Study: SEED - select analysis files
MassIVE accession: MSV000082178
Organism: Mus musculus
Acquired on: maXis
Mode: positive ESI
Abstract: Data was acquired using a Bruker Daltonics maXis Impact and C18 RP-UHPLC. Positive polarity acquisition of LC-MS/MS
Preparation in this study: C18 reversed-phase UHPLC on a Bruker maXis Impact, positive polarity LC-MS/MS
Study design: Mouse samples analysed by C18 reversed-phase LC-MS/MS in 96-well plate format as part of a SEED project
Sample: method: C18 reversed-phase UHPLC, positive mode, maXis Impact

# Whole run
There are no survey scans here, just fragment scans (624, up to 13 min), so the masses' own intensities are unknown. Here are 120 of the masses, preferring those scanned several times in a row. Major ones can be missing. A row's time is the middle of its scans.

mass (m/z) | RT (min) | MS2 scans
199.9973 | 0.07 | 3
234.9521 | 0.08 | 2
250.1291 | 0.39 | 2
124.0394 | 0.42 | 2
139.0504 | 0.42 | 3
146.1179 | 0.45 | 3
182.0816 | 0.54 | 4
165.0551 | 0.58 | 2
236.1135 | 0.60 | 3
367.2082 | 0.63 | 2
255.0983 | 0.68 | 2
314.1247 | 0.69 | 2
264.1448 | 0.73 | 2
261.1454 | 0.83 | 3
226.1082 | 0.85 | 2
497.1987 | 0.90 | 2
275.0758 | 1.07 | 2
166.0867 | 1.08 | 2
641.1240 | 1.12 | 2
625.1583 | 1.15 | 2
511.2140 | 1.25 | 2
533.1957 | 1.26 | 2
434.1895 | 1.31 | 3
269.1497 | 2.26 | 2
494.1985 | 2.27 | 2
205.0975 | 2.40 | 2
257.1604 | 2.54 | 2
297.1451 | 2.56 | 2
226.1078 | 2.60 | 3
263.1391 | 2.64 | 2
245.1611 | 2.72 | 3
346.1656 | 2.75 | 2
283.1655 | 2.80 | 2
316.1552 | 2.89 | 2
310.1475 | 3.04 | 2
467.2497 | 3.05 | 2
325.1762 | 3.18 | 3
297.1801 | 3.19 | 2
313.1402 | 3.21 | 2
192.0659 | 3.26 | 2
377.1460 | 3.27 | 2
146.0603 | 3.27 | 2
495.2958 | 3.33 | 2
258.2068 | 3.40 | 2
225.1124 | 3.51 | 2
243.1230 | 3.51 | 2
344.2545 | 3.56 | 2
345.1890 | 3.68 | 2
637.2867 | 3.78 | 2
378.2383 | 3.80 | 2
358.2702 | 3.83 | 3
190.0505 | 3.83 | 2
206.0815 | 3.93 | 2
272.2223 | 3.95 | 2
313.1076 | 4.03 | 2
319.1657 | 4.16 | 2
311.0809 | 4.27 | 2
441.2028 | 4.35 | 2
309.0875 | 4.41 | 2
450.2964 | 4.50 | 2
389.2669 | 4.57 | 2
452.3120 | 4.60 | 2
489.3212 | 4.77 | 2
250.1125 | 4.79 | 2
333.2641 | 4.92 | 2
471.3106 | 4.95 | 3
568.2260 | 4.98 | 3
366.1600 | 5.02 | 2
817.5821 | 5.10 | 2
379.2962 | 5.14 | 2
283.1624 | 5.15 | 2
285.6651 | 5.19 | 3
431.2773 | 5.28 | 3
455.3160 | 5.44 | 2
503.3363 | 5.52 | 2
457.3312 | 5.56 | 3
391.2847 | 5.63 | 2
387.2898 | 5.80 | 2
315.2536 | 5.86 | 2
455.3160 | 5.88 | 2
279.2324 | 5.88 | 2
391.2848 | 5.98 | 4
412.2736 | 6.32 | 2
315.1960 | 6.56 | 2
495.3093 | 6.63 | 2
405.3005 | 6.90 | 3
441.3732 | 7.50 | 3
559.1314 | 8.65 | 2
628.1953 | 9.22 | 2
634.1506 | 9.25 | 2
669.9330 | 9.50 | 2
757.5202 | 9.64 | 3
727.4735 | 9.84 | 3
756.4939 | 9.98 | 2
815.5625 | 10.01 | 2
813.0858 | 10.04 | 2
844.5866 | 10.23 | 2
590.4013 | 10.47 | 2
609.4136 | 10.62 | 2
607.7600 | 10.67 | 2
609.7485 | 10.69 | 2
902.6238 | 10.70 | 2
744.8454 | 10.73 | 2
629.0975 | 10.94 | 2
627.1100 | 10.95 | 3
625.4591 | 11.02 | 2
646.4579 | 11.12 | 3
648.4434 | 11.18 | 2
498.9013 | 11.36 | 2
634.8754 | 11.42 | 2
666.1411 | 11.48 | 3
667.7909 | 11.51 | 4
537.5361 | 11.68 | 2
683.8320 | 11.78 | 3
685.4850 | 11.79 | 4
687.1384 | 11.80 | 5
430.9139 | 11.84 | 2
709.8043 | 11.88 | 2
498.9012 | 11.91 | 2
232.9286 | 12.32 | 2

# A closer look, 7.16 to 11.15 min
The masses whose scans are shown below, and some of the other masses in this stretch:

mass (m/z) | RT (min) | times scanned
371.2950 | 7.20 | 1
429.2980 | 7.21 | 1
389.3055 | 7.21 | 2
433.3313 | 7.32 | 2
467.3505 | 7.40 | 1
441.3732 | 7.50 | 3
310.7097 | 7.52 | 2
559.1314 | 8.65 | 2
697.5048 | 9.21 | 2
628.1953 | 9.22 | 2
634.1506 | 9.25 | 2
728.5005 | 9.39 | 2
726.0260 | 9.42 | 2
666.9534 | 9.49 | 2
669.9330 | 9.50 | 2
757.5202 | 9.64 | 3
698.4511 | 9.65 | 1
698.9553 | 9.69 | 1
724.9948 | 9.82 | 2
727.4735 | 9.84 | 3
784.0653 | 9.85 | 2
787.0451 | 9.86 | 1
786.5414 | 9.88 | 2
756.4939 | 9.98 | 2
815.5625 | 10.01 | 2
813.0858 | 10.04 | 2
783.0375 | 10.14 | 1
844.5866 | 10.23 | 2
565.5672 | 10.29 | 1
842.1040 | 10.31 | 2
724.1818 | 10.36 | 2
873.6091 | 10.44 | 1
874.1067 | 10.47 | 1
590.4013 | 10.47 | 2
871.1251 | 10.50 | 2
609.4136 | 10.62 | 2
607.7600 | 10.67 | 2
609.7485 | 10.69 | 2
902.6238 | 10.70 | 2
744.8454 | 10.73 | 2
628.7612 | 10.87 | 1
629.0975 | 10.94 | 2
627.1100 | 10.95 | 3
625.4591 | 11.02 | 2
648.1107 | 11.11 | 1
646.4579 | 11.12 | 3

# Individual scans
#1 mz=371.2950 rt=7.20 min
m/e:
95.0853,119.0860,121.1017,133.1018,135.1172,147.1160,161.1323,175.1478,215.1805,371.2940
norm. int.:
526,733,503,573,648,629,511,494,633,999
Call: Likely Methyl Deoxycholate, COC(=O)CCC(C)C1CCC2C3CCC4CC(O)CCC4(C)C3CC(O)C12C or a close isomer (C25H42O4, [M+H-2H2O]+).
Annotated peaks:
  371.2940: precursor
  215.1805: C16H23+
  175.1478: C13H19+
  161.1323: C12H17+
  147.1160: C11H15+
  135.1172: C10H15+
  133.1018: C10H13+
  121.1017: C9H13+
  119.0860: C9H11+
  95.0853: C7H11+
Chance of each structure:
  Methyl Deoxycholate, COC(=O)CCC(C)C1CCC2C3CCC4CC(O)CCC4(C)C3CC(O)C12C as [M+H-2H2O]+ (0.48)
  COC(=O)CCC(C)C1CCC2C3C(O)CC4CC(O)CCC4(C)C3CCC12C as [M+H-2H2O]+ (0.06)
  COC(=O)CCC(C)C1CCC2C3CCC4C=CCCC4(C)C3CC(O)C12C as [M+H-H2O]+ (0.05)
  COC(=O)CCC(C)C1CCC2C3CCC4CC(O)CCC4(C)C3C(O)CC12C as [M+H-2H2O]+ (0.05)
  CC(CCC(=O)O)C1(C)CCC2C3C(O)CC4CC(O)CCC4(C)C3CCC21C as [M+H-2H2O]+ (0.03)
  something else (0.33)

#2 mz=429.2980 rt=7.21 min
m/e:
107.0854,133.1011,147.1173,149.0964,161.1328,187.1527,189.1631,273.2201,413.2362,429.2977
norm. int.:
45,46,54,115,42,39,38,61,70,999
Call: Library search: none. No formula scored well. Small ions: 161.1328 C12H17+, 149.0964 C10H13O+, 147.1173 C11H15+, 133.1011 C10H13+, 107.0854 C8H11+.

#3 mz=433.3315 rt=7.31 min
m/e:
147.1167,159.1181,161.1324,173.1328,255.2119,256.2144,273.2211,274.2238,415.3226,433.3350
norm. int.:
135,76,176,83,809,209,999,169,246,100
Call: [M+H]+ of C27H44O4; a weak lead is Barbourgenin, CC1C2C(CC3C4CCC5CC(O)CCC5(C)C4CCC32C)OC12CCC(CO)CO2 or something close to it.

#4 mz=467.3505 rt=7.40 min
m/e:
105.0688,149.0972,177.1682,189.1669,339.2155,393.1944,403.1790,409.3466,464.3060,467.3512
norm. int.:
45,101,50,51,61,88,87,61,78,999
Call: Ion formula probably C29H48NaO3+. This scan alone may not settle the call.

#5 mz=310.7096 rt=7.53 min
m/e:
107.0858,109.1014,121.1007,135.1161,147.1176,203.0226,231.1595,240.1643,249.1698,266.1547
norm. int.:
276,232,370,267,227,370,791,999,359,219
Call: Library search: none. No formula scored well. Small ions: 109.1014 C8H13+, 107.0858 C8H11+.

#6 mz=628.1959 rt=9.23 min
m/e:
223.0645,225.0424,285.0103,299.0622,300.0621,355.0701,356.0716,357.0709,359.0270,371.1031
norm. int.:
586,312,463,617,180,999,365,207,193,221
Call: Reads as siloxane background ion.

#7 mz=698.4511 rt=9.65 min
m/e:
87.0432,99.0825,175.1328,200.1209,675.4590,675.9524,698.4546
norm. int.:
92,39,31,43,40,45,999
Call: Reads as siloxane background ion. This scan alone may not settle the call.

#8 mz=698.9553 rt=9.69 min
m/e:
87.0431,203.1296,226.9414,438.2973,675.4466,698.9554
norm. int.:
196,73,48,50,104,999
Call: Reads as siloxane background ion. This scan alone may not settle the call.

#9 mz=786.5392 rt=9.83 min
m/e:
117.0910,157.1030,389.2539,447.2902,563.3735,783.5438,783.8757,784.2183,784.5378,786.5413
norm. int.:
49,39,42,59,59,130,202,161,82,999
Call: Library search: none. No formula scored well. Small ions: 117.0910 C6H13O2+.

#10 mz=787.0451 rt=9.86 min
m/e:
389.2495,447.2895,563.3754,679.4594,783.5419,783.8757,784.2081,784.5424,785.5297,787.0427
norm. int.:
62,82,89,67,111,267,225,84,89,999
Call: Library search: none. No formula scored well.

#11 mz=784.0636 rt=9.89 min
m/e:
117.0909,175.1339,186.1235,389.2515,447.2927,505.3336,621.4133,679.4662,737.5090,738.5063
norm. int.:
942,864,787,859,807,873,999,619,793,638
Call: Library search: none. No formula scored well. Small ions: 117.0909 C6H13O2+.

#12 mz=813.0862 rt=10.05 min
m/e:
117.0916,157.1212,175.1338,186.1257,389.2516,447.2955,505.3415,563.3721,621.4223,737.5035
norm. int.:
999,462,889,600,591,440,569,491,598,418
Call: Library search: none. No formula scored well. Small ions: 117.0916 C6H13O2+.

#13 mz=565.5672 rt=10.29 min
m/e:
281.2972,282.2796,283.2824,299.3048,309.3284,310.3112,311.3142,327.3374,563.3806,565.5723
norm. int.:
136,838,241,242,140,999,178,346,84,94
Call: Likely N-[2-(hexadecanoylamino)ethyl]octadecanamide, CCCCCCCCCCCCCCCCCC(=O)NCCNC(=O)CCCCCCCCCCCCCCC or a close isomer (C36H72N2O2, [M+H]+). Class: Fatty Acyls.
Annotated peaks:
  565.5723: precursor
  327.3374: C20H43N2O+
  310.3112: C20H40NO+
  299.3048: C18H39N2O+
  282.2796: C18H36NO+

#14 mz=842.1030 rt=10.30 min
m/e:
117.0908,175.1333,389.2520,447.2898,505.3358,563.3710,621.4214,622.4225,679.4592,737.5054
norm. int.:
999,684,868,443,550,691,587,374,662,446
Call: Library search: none. No formula scored well. Small ions: 117.0908 C6H13O2+.

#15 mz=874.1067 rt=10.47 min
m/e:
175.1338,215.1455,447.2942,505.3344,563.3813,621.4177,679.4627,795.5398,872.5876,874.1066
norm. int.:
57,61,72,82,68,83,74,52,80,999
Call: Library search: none. No formula scored well.

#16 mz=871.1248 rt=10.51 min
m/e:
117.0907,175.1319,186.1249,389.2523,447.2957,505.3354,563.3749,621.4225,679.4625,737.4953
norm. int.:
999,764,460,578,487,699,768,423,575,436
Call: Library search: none. No formula scored well. Small ions: 117.0907 C6H13O2+.

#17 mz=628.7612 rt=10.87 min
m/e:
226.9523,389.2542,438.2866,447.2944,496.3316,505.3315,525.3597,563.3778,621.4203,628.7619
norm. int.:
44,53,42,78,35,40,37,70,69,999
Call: Reads as inorganic or metal-containing ion. This scan alone may not settle the call.

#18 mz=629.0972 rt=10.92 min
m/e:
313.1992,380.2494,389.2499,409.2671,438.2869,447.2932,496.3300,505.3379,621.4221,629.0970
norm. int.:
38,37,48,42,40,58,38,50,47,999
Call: Reads as inorganic or metal-containing ion. This scan alone may not settle the call.

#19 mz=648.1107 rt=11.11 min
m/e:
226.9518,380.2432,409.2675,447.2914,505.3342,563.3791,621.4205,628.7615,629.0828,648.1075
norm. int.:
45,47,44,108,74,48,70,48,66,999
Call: Reads as inorganic or metal-containing ion. This scan alone may not settle the call.

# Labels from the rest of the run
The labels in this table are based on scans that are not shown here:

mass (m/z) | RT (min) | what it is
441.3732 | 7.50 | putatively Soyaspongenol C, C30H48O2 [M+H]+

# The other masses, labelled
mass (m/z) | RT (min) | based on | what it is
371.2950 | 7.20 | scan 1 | likely Methyl Deoxycholate or an isomer, C25H42O4 [M+H-2H2O]+
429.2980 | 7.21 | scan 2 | not assigned
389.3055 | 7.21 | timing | probably [M+H-H2O]+ of the molecule that gives 371.2950 (likely Methyl Deoxycholate or an isomer)
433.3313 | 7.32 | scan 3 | tentatively Barbourgenin or an isomer, C27H44O4 [M+H]+
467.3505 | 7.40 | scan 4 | tentatively C29H48NaO3+
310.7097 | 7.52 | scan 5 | not assigned
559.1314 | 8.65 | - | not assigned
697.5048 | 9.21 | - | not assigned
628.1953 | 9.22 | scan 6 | probably a siloxane background ion
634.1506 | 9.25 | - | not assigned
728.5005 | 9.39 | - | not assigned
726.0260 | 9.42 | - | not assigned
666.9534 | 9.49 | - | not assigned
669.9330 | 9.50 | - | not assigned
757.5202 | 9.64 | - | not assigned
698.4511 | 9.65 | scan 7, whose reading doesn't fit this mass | not assigned
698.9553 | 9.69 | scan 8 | probably a siloxane background ion
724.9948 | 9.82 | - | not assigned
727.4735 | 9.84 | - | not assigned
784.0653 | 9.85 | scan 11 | not assigned
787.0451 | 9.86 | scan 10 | not assigned
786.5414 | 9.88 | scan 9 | not assigned
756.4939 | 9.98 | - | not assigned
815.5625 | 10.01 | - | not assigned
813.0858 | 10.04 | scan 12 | not assigned
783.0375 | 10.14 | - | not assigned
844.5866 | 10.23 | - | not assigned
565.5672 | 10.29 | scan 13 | likely N-[2-(hexadecanoylamino)ethyl]octadecanamide or an isomer, C36H72N2O2 [M+H]+, usually a lab contaminant
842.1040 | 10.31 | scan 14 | not assigned
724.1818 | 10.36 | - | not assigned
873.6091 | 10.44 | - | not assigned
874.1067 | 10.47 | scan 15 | not assigned
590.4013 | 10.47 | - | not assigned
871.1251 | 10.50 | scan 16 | not assigned
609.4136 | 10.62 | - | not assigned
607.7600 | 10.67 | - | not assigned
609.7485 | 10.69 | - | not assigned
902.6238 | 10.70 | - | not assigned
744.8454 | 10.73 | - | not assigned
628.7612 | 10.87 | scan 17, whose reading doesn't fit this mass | not assigned
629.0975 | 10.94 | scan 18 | probably an inorganic or metal-containing ion
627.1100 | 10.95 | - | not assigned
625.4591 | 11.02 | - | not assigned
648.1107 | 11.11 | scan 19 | probably an inorganic or metal-containing ion
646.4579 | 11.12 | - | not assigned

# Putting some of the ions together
- At 7.20 min, 2 masses probably come from one molecule, likely Methyl Deoxycholate or an isomer (C25H42O4): 371.2950 [M+H-2H2O]+ and 389.3055 [M+H-H2O]+.